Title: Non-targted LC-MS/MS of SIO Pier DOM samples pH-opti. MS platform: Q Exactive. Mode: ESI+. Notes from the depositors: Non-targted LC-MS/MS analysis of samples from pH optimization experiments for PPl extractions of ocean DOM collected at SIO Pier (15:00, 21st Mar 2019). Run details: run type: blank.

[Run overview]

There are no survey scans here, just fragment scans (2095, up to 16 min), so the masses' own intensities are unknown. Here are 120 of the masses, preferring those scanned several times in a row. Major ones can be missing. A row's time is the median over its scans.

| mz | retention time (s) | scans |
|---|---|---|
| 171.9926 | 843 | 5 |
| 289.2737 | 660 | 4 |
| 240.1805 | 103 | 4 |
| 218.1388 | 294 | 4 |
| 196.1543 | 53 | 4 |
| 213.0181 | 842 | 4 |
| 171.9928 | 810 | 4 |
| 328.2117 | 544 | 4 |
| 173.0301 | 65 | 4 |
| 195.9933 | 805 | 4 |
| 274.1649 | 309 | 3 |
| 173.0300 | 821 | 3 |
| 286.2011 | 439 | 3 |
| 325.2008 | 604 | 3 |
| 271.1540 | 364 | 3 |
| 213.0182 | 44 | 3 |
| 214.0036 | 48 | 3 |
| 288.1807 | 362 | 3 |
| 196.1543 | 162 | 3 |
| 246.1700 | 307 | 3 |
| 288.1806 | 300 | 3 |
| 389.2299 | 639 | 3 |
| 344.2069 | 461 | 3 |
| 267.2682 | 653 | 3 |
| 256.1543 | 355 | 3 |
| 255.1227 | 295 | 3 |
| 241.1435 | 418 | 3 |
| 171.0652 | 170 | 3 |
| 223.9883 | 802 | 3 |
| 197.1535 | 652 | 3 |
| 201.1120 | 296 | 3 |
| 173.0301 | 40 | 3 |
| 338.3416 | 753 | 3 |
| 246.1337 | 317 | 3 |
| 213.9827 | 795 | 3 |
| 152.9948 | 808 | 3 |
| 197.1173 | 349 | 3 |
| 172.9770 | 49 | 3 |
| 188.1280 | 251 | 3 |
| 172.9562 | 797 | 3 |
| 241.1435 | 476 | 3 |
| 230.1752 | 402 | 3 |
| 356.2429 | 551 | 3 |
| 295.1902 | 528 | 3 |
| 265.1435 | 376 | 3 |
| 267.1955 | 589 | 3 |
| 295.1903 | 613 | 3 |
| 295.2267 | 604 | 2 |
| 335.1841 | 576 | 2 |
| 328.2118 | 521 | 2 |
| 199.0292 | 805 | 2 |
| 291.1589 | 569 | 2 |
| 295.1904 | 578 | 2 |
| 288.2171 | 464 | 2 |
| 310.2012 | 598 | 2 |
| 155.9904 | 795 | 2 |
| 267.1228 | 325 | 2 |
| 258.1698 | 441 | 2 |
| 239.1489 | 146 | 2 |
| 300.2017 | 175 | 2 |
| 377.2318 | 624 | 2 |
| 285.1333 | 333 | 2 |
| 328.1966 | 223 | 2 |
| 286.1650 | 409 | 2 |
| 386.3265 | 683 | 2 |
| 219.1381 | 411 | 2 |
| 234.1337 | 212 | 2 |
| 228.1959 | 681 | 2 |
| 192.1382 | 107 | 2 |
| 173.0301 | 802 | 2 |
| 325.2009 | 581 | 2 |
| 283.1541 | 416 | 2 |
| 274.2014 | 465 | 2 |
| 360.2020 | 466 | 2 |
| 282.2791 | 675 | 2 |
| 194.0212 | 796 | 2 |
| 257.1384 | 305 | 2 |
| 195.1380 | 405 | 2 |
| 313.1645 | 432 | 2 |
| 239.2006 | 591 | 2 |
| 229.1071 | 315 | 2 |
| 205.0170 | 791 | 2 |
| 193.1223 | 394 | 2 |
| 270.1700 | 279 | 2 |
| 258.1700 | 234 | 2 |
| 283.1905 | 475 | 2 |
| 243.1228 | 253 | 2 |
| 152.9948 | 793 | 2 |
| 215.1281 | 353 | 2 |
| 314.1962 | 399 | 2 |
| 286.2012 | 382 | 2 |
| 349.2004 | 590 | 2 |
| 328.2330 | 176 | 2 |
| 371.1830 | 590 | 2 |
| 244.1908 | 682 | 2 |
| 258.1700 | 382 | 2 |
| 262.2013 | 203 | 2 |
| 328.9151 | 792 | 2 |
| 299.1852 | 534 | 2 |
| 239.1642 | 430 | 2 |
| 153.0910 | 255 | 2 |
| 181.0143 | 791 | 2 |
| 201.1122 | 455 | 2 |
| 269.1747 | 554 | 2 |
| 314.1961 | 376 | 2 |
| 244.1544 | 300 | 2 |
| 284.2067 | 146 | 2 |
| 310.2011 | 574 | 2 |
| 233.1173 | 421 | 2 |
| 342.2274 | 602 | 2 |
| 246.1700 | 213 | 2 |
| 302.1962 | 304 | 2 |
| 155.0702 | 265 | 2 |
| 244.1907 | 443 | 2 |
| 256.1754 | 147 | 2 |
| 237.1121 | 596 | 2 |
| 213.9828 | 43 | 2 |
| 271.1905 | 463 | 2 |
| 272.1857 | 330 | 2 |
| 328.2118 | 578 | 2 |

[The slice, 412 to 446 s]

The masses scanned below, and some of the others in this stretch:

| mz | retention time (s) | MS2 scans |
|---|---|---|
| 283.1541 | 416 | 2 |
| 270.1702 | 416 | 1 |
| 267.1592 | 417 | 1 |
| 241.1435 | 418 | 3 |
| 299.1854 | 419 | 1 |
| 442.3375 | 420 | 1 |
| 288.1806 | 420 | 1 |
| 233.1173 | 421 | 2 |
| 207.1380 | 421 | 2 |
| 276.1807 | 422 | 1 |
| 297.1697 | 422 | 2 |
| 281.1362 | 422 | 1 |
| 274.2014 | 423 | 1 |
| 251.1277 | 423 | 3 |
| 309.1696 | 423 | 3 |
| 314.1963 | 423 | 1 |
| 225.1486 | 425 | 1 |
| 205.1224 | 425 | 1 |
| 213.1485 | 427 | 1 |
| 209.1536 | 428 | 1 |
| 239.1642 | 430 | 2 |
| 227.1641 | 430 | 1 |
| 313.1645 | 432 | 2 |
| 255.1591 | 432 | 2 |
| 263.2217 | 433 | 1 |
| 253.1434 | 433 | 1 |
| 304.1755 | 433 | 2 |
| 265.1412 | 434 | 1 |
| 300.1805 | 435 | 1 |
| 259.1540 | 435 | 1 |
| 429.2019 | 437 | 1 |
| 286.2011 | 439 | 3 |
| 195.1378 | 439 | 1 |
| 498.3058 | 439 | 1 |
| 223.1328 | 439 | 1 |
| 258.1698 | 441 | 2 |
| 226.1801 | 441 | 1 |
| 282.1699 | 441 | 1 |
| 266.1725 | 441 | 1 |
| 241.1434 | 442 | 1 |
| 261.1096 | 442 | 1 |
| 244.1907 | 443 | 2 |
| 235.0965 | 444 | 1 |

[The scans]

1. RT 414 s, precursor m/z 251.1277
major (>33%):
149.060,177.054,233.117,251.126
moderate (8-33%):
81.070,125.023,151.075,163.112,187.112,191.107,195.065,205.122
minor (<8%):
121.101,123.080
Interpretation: The ion is C14H19O4+. Estimated probability 1.00.
Assigned peaks:
- m/z 81.070 C6H9+
- m/z 121.101 C9H13+
- m/z 125.023 C6H5O3+
- m/z 149.060 C9H9O2+
- m/z 151.075 C9H11O2+
- m/z 163.112 C11H15O+
- m/z 177.054 C10H9O3+
- m/z 187.112 C13H15O+
- m/z 191.107 C12H15O2+
- m/z 195.065 C10H11O4+
- m/z 205.122 C13H17O2+
- m/z 233.117 C14H17O3+
- m/z 251.126 precursor

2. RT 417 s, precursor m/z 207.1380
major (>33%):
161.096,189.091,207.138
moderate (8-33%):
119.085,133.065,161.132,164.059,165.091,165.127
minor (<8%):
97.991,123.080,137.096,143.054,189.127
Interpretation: The ion is C13H19O2+. Estimated probability 1.00.
Assigned peaks:
- m/z 119.085 C9H11+
- m/z 133.065 C9H9O+
- m/z 137.096 C9H13O+
- m/z 161.096 C11H13O+
- m/z 161.132 C12H17+
- m/z 165.091 C10H13O2+
- m/z 165.127 C11H17O+
- m/z 189.127 C13H17O+
- m/z 207.138 precursor
Possible structures for C13H18O2 [M+H]+ (probability):
- 1-Phenylpropyl butyrate, CCCC(=O)OC(CC)c1ccccc1 (23%)
- none of these (77%)

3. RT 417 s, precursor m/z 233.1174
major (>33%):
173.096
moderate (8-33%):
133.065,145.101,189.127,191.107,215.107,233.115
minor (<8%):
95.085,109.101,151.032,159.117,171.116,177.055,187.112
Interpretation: The ion is C14H17O3+. This scan alone may not settle the call. Estimated probability 0.93.
Assigned peaks:
- m/z 133.065 C9H9O+
- m/z 145.101 C11H13+
- m/z 159.117 C12H15+
- m/z 173.096 C12H13O+
- m/z 177.055 C10H9O3+
- m/z 189.127 C13H17O+
- m/z 191.107 C12H15O2+
- m/z 215.107 C14H15O2+
- m/z 233.115 precursor

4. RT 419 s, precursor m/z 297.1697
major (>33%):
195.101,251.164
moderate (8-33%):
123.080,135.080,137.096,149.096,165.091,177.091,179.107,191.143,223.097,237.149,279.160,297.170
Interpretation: C16H25O5+; most likely C16H24O5 as [M+H]+. No structure assigned. Estimated probability 0.92.
Assigned peaks:
- m/z 135.080 C9H11O+
- m/z 137.096 C9H13O+
- m/z 149.096 C10H13O+
- m/z 165.091 C10H13O2+
- m/z 177.091 C11H13O2+
- m/z 179.107 C11H15O2+
- m/z 191.143 C13H19O+
- m/z 195.101 C11H15O3+
- m/z 223.097 C12H15O4+
- m/z 237.149 C14H21O3+
- m/z 251.164 C15H23O3+
- m/z 297.170 precursor

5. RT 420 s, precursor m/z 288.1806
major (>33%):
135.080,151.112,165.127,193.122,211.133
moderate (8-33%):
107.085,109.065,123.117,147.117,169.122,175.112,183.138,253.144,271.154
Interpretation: The ion is C14H26NO5+. Estimated probability 1.00.
Assigned peaks:
- m/z 107.085 C8H11+
- m/z 109.065 C7H9O+
- m/z 123.117 C9H15+
- m/z 135.080 C9H11O+
- m/z 147.117 C11H15+
- m/z 151.112 C10H15O+
- m/z 165.127 C11H17O+
- m/z 169.122 C10H17O2+
- m/z 175.112 C12H15O+
- m/z 183.138 C11H19O2+
- m/z 193.122 C12H17O2+
- m/z 211.133 C12H19O3+
- m/z 253.144 C14H21O4+
- m/z 271.154 C14H23O5+

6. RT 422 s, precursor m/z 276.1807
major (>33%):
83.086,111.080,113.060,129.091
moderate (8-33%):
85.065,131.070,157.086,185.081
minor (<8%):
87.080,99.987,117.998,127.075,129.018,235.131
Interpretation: Ion formula probably C13H26NO5+. Estimated probability 0.83.
Assigned peaks:
- m/z 83.086 C6H11+
- m/z 85.065 C5H9O+
- m/z 87.080 C5H11O+
- m/z 111.080 C7H11O+
- m/z 113.060 C6H9O2+
- m/z 129.018 C5H5O4+
- m/z 129.091 C7H13O2+
- m/z 131.070 C6H11O3+
- m/z 157.086 C8H13O3+

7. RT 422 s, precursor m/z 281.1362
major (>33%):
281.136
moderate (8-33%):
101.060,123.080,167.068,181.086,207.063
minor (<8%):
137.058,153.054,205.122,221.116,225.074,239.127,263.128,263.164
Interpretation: The ion is C13H22NaO5+. Another ion of the same compound would help confirm this. Estimated probability 0.96.
Assigned peaks:
- m/z 101.060 C5H9O2+
- m/z 137.058 C6H10NaO2+
- m/z 153.054 C8H9O3+
- m/z 167.068 C7H12NaO3+
- m/z 181.086 C10H13O3+
- m/z 205.122 C13H17O2+
- m/z 207.063 C9H12NaO4+
- m/z 221.116 C13H17O3+
- m/z 225.074 C9H14NaO5+
- m/z 239.127 C13H19O4+
- m/z 281.136 precursor

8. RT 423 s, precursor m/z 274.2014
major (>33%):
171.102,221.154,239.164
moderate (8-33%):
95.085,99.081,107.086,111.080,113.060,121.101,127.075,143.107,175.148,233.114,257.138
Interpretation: C14H28NO4+; most likely C14H24O4 as [M+NH4]+. No structure assigned. Estimated probability 0.99.
Assigned peaks:
- m/z 95.085 C7H11+
- m/z 99.081 C6H11O+
- m/z 107.086 C8H11+
- m/z 111.080 C7H11O+
- m/z 113.060 C6H9O2+
- m/z 121.101 C9H13+
- m/z 127.075 C7H11O2+
- m/z 143.107 C8H15O2+
- m/z 171.102 C9H15O3+
- m/z 175.148 C13H19+
- m/z 221.154 C14H21O2+
- m/z 239.164 C14H23O3+

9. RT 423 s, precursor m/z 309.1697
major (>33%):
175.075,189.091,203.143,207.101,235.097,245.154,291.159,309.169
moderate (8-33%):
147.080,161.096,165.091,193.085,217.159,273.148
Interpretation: The ion is C17H25O5+. Estimated probability 1.00.
Assigned peaks:
- m/z 147.080 C10H11O+
- m/z 161.096 C11H13O+
- m/z 165.091 C10H13O2+
- m/z 175.075 C11H11O2+
- m/z 189.091 C12H13O2+
- m/z 193.085 C11H13O3+
- m/z 203.143 C14H19O+
- m/z 207.101 C12H15O3+
- m/z 217.159 C15H21O+
- m/z 235.097 C13H15O4+
- m/z 245.154 C16H21O2+
- m/z 273.148 C17H21O3+
- m/z 291.159 C17H23O4+
- m/z 309.169 precursor

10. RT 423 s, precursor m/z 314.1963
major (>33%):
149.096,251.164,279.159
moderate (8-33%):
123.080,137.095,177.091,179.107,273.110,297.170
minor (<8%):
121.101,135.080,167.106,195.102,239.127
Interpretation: C16H28NO5+; most likely C16H24O5 as [M+NH4]+. No structure assigned. Estimated probability 0.98.
Assigned peaks:
- m/z 121.101 C9H13+
- m/z 135.080 C9H11O+
- m/z 137.095 C9H13O+
- m/z 149.096 C10H13O+
- m/z 167.106 C10H15O2+
- m/z 179.107 C11H15O2+
- m/z 195.102 C11H15O3+
- m/z 239.127 C13H19O4+
- m/z 251.164 C15H23O3+
- m/z 279.159 C16H23O4+
- m/z 297.170 C16H25O5+
Possible structures for C16H24O5 [M+NH4]+ (probability):
- 3,4-dimethyl-5-carboxybutyl-2-furanpentanoic acid, Cc1c(CCCCC(=O)O)oc(CCCCC(=O)O)c1C (8%)
- CC1CCC2C(C)C(=O)OC3OC(C)C4CCC1C32OO4 (6%)
- none of these (86%)

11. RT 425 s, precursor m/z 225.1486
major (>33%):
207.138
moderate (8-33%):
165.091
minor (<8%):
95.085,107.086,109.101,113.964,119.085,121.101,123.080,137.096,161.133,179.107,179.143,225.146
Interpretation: C13H21O3+; most likely C13H20O3 as [M+H]+. No structure assigned. Estimated probability 0.99.
Assigned peaks:
- m/z 165.091 C10H13O2+
- m/z 207.138 C13H19O2+

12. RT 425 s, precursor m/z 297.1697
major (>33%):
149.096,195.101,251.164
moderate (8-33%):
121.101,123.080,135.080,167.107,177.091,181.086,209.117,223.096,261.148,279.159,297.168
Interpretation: C16H25O5+; most likely C16H24O5 as [M+H]+. No structure assigned. Estimated probability 0.93.
Assigned peaks:
- m/z 121.101 C9H13+
- m/z 135.080 C9H11O+
- m/z 149.096 C10H13O+
- m/z 167.107 C10H15O2+
- m/z 177.091 C11H13O2+
- m/z 181.086 C10H13O3+
- m/z 195.101 C11H15O3+
- m/z 209.117 C12H17O3+
- m/z 223.096 C12H15O4+
- m/z 251.164 C15H23O3+
- m/z 261.148 C16H21O3+
- m/z 279.159 C16H23O4+
- m/z 297.168 precursor

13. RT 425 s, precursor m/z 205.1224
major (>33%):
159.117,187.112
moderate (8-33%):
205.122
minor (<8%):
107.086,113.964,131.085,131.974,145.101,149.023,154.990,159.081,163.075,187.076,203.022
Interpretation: The ion is C13H17O2+. Estimated probability 1.00.
Assigned peaks:
- m/z 159.117 C12H15+
- m/z 187.112 C13H15O+
- m/z 205.122 precursor

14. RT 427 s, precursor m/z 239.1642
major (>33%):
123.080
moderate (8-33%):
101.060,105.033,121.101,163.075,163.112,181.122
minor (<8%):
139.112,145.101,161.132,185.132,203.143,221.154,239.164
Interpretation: The ion is C14H23O3+. Estimated probability 0.97.
Assigned peaks:
- m/z 101.060 C5H9O2+
- m/z 105.033 C7H5O+
- m/z 121.101 C9H13+
- m/z 139.112 C9H15O+
- m/z 163.112 C11H15O+
- m/z 181.122 C11H17O2+
- m/z 239.164 precursor

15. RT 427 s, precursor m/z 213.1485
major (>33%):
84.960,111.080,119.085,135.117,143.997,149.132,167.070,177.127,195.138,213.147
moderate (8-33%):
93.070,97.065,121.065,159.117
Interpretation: The ion is C12H21O3+. Estimated probability 0.98.
Assigned peaks:
- m/z 93.070 C7H9+
- m/z 97.065 C6H9O+
- m/z 111.080 C7H11O+
- m/z 119.085 C9H11+
- m/z 135.117 C10H15+
- m/z 149.132 C11H17+
- m/z 159.117 C12H15+
- m/z 177.127 C12H17O+
- m/z 195.138 C12H19O2+
- m/z 213.147 precursor

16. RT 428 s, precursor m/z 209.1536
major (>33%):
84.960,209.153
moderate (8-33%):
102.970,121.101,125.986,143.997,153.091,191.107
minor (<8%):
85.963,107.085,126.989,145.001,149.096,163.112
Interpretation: The ion is C13H21O2+. Another ion of the same compound would help confirm this.

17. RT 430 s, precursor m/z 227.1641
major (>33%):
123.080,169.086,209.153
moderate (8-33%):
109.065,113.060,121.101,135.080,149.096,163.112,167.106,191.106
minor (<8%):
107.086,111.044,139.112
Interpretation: The ion is C13H23O3+. Estimated probability 1.00.
Assigned peaks:
- m/z 107.086 C8H11+
- m/z 109.065 C7H9O+
- m/z 111.044 C6H7O2+
- m/z 113.060 C6H9O2+
- m/z 121.101 C9H13+
- m/z 139.112 C9H15O+
- m/z 149.096 C10H13O+
- m/z 163.112 C11H15O+
- m/z 167.106 C10H15O2+
- m/z 169.086 C9H13O3+
- m/z 209.153 C13H21O2+

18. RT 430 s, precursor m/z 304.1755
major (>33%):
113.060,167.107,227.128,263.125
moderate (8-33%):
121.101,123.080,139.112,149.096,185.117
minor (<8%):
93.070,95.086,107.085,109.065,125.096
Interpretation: C14H26NO6+; most likely C14H22O6 as [M+NH4]+. No structure assigned. Estimated probability 0.98.
Assigned peaks:
- m/z 93.070 C7H9+
- m/z 95.086 C7H11+
- m/z 107.085 C8H11+
- m/z 109.065 C7H9O+
- m/z 113.060 C6H9O2+
- m/z 121.101 C9H13+
- m/z 125.096 C8H13O+
- m/z 139.112 C9H15O+
- m/z 149.096 C10H13O+
- m/z 167.107 C10H15O2+
- m/z 185.117 C10H17O3+
- m/z 227.128 C12H19O4+

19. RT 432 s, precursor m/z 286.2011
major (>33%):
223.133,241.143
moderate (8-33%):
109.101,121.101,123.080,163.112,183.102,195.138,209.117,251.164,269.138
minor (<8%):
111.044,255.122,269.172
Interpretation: C15H28NO4+; most likely C15H24O4 as [M+NH4]+. No structure assigned. Estimated probability 0.98.
Assigned peaks:
- m/z 109.101 C8H13+
- m/z 111.044 C6H7O2+
- m/z 121.101 C9H13+
- m/z 183.102 C10H15O3+
- m/z 195.138 C12H19O2+
- m/z 209.117 C12H17O3+
- m/z 223.133 C13H19O3+
- m/z 241.143 C13H21O4+
- m/z 251.164 C15H23O3+

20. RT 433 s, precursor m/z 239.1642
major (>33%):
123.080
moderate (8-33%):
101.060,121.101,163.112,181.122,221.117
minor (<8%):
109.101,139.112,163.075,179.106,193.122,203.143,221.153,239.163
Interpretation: The ion is C14H23O3+. Estimated probability 0.97.
Assigned peaks:
- m/z 101.060 C5H9O2+
- m/z 109.101 C8H13+
- m/z 121.101 C9H13+
- m/z 139.112 C9H15O+
- m/z 163.112 C11H15O+
- m/z 179.106 C11H15O2+
- m/z 181.122 C11H17O2+
- m/z 193.122 C12H17O2+
- m/z 203.143 C14H19O+
- m/z 221.153 C14H21O2+
- m/z 239.163 precursor

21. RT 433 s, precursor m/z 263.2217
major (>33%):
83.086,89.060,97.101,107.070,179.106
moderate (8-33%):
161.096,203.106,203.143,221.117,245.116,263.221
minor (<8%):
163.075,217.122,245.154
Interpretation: C14H31O4+; most likely C14H30O4 as [M+H]+. No structure assigned. Estimated probability 0.87.
Assigned peaks:
- m/z 83.086 C6H11+
- m/z 97.101 C7H13+
- m/z 107.070 C4H11O3+
- m/z 263.221 precursor

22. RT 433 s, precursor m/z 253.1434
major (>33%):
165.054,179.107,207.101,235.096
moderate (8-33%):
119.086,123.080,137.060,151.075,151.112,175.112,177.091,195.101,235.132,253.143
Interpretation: C14H21O4+; most likely C14H20O4 as [M+H]+. No structure assigned. Estimated probability 0.91.
Assigned peaks:
- m/z 119.086 C9H11+
- m/z 137.060 C8H9O2+
- m/z 151.075 C9H11O2+
- m/z 151.112 C10H15O+
- m/z 165.054 C9H9O3+
- m/z 175.112 C12H15O+
- m/z 177.091 C11H13O2+
- m/z 179.107 C11H15O2+
- m/z 195.101 C11H15O3+
- m/z 207.101 C12H15O3+
- m/z 235.132 C14H19O3+
- m/z 253.143 precursor

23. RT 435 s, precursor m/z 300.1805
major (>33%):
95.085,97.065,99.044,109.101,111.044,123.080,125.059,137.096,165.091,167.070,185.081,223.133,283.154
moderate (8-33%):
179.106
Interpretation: The ion is C15H26NO5+. Estimated probability 0.97.
Assigned peaks:
- m/z 95.085 C7H11+
- m/z 97.065 C6H9O+
- m/z 99.044 C5H7O2+
- m/z 109.101 C8H13+
- m/z 111.044 C6H7O2+
- m/z 125.059 C7H9O2+
- m/z 137.096 C9H13O+
- m/z 165.091 C10H13O2+
- m/z 167.070 C9H11O3+
- m/z 179.106 C11H15O2+
- m/z 185.081 C9H13O4+
- m/z 223.133 C13H19O3+
- m/z 283.154 C15H23O5+

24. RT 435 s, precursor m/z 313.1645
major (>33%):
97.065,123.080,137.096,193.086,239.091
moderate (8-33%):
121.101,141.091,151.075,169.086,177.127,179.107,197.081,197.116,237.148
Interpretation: C16H25O6+; most likely C16H24O6 as [M+H]+. No structure assigned. Estimated probability 0.79.
Assigned peaks:
- m/z 97.065 C6H9O+
- m/z 121.101 C9H13+
- m/z 137.096 C9H13O+
- m/z 141.091 C8H13O2+
- m/z 151.075 C9H11O2+
- m/z 169.086 C9H13O3+
- m/z 177.127 C12H17O+
- m/z 179.107 C11H15O2+
- m/z 193.086 C11H13O3+
- m/z 197.081 C10H13O4+
- m/z 197.116 C11H17O3+
- m/z 237.148 C14H21O3+
- m/z 239.091 C12H15O5+

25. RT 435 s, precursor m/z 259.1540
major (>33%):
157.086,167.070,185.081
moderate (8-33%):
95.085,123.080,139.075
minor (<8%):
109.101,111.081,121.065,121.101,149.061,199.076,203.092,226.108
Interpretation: C13H23O5+; most likely C13H22O5 as [M+H]+. No structure assigned. Estimated probability 0.93.
Assigned peaks:
- m/z 95.085 C7H11+
- m/z 121.101 C9H13+
- m/z 139.075 C8H11O2+
- m/z 157.086 C8H13O3+
- m/z 185.081 C9H13O4+
- m/z 203.092 C9H15O5+

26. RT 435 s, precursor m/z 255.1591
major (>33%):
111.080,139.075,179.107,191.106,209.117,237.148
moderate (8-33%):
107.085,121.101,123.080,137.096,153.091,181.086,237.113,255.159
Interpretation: The ion is C14H23O4+. Estimated probability 0.92.
Assigned peaks:
- m/z 107.085 C8H11+
- m/z 111.080 C7H11O+
- m/z 121.101 C9H13+
- m/z 137.096 C9H13O+
- m/z 139.075 C8H11O2+
- m/z 153.091 C9H13O2+
- m/z 179.107 C11H15O2+
- m/z 181.086 C10H13O3+
- m/z 191.106 C12H15O2+
- m/z 209.117 C12H17O3+
- m/z 237.148 C14H21O3+
- m/z 255.159 precursor

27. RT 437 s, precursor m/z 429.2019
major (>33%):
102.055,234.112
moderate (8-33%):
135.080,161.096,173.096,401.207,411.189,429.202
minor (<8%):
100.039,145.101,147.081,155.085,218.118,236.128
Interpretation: C23H29N2O6+; most likely C23H28N2O6 as [M+H]+. No structure assigned. Estimated probability 0.83.
Assigned peaks:
- m/z 100.039 C4H6NO2+
- m/z 102.055 C4H8NO2+
- m/z 135.080 C9H11O+
- m/z 147.081 C10H11O+
- m/z 161.096 C11H13O+
- m/z 173.096 C12H13O+
- m/z 234.112 C13H16NO3+
- m/z 401.207 C22H29N2O5+
- m/z 429.202 precursor
Possible structures for C23H28N2O6 [M+H]+ (probability):
- CC(C)(c1ccc(OCC(O)CNC=O)cc1)c1ccc(OCC2CNC(=O)O2)cc1 (in silico) (15%)
- none of these (85%)

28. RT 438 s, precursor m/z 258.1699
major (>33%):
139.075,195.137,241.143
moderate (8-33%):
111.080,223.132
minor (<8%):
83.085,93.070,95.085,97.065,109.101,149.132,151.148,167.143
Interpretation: The ion is C13H24NO4+. Estimated probability 1.00.
Assigned peaks:
- m/z 111.080 C7H11O+
- m/z 139.075 C8H11O2+
- m/z 151.148 C11H19+
- m/z 195.137 C12H19O2+
- m/z 223.132 C13H19O3+
- m/z 241.143 C13H21O4+

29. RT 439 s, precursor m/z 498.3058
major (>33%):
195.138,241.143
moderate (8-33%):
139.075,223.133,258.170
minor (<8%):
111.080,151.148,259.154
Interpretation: Ion formula probably C26H44NO8+. Estimated probability 0.69.
Assigned peaks:
- m/z 111.080 C7H11O+
- m/z 139.075 C8H11O2+
- m/z 195.138 C12H19O2+
- m/z 223.133 C13H19O3+
- m/z 241.143 C13H21O4+
- m/z 258.170 C13H24NO4+

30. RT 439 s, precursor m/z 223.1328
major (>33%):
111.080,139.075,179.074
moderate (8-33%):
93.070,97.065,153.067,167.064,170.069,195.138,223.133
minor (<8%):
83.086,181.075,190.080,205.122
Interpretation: Elutes with scan 25, and together they fit one molecule, C13H22O5, as [M+H]+ there and [M+H-2H2O]+ here. The ion is then C13H19O3+.
Assigned peaks:
- m/z 83.086 C6H11+
- m/z 93.070 C7H9+
- m/z 97.065 C6H9O+
- m/z 111.080 C7H11O+
- m/z 139.075 C8H11O2+
- m/z 195.138 C12H19O2+
- m/z 205.122 C13H17O2+
- m/z 223.133 precursor

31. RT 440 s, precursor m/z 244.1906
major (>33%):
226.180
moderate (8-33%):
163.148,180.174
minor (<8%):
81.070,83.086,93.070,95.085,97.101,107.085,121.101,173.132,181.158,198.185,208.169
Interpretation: C13H26NO3+; most likely C13H25NO3 as [M+H]+. No structure assigned. Estimated probability 0.99. Class: Fatty Acyls.
Assigned peaks:
- m/z 81.070 C6H9+
- m/z 83.086 C6H11+
- m/z 95.085 C7H11+
- m/z 97.101 C7H13+
- m/z 107.085 C8H11+
- m/z 121.101 C9H13+
- m/z 163.148 C12H19+
- m/z 173.132 C13H17+
- m/z 180.174 C12H22N+
- m/z 181.158 C12H21O+
- m/z 198.185 C12H24NO+
- m/z 208.169 C13H22NO+
- m/z 226.180 C13H24NO2+
Possible structures for C13H25NO3 [M+H]+ (probability):
- 13-amino-13-oxotridecanoic acid, NC(=O)CCCCCCCCCCCC(=O)O (in silico) (21%)
- none of these (79%)

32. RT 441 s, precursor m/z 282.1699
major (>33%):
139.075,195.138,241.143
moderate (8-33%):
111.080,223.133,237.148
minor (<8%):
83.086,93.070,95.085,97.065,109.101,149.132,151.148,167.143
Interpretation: The ion is C15H24NO4+. Estimated probability 0.93.
Assigned peaks:
- m/z 111.080 C7H11O+
- m/z 139.075 C8H11O2+
- m/z 151.148 C11H19+
- m/z 195.138 C12H19O2+
- m/z 223.133 C13H19O3+
- m/z 237.148 C14H21O3+
- m/z 241.143 C13H21O4+

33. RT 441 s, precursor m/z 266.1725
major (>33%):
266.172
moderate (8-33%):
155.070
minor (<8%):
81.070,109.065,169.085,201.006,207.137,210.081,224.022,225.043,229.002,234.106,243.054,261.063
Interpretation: Appears at about the same time as scan 31, and the two masses fit one molecule, C13H25NO3, as [M+H]+ there and [M+Na]+ here. The ion is then C13H25NNaO3+.
Assigned peaks:
- m/z 81.070 C6H9+
- m/z 109.065 C7H9O+
- m/z 155.070 C8H11O3+
- m/z 169.085 C9H13O3+
- m/z 266.172 precursor

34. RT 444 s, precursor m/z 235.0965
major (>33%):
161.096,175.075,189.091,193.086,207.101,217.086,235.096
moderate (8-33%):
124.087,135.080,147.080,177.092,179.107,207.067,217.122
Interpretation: The ion is C13H15O4+. Estimated probability 1.00.
Assigned peaks:
- m/z 135.080 C9H11O+
- m/z 147.080 C10H11O+
- m/z 161.096 C11H13O+
- m/z 175.075 C11H11O2+
- m/z 177.092 C11H13O2+
- m/z 179.107 C11H15O2+
- m/z 189.091 C12H13O2+
- m/z 193.086 C11H13O3+
- m/z 207.101 C12H15O3+
- m/z 217.086 C13H13O3+
- m/z 235.096 precursor

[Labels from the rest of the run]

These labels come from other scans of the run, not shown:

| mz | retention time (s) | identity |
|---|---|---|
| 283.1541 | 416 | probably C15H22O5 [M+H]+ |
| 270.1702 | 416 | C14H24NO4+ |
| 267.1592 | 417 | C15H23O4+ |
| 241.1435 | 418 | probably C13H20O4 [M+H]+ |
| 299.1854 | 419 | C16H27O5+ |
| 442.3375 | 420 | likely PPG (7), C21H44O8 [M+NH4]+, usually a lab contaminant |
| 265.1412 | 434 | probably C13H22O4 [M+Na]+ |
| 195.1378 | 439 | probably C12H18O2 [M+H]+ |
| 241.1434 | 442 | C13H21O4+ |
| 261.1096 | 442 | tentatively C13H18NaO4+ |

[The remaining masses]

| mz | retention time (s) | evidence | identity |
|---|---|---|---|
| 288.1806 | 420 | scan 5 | C14H26NO5+ |
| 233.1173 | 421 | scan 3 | probably C14H17O3+ |
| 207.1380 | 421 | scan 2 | C13H19O2+ |
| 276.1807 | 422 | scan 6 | tentatively C13H26NO5+ |
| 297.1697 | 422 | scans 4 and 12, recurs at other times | probably C16H24O5 [M+H]+ (perhaps background, or a peak's tail) |
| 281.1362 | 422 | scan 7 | probably C13H22NaO5+ |
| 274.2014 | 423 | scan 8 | probably C14H24O4 [M+NH4]+ |
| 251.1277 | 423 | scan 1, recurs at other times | C14H19O4+ (perhaps background, or a peak's tail) |
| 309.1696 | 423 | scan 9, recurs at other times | C17H25O5+ (perhaps background, or a peak's tail) |
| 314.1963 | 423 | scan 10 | probably C16H24O5 [M+NH4]+ |
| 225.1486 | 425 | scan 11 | probably C13H20O3 [M+H]+ |
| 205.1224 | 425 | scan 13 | C13H17O2+ |
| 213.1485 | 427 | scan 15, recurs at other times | C12H21O3+ (perhaps background, or a peak's tail) |
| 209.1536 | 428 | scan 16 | probably C13H21O2+ |
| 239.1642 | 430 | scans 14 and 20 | C14H23O3+ |
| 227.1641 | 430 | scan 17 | C13H23O3+ |
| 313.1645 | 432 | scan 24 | probably C16H24O6 [M+H]+ |
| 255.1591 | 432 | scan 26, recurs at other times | C14H23O4+ (perhaps background, or a peak's tail) |
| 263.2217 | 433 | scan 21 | probably C14H30O4 [M+H]+ |
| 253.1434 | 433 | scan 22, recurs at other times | probably C14H20O4 [M+H]+ (perhaps background, or a peak's tail) |
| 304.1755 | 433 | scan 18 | probably C14H22O6 [M+NH4]+ |
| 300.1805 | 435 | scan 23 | C15H26NO5+ |
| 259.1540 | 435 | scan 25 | probably C13H22O5 [M+H]+ |
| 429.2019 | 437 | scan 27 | probably C23H28N2O6 [M+H]+ |
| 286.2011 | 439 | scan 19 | probably C15H24O4 [M+NH4]+ |
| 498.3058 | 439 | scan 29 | tentatively C26H44NO8+ |
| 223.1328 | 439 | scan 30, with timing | probably [M+H-2H2O]+ of the molecule that gives 259.1540 (C13H22O5) |
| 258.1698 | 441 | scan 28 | C13H24NO4+ |
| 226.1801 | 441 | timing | probably [M+H-H2O]+ of the molecule that gives 244.1907 (C13H25NO3) |
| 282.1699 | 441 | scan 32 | C15H24NO4+ |
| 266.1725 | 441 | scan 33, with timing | probably [M+Na]+ of the molecule that gives 244.1907 (C13H25NO3) |
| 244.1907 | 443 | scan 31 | probably C13H25NO3 [M+H]+ |
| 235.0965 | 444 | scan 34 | C13H15O4+ |

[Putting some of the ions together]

- At 435 s, 2 masses probably come from one molecule, C13H22O5: 259.1540 [M+H]+ and 223.1328 [M+H-2H2O]+.
- At 443 s, 3 masses probably come from one molecule, C13H25NO3: 244.1907 [M+H]+, 266.1725 [M+Na]+ and 226.1801 [M+H-H2O]+.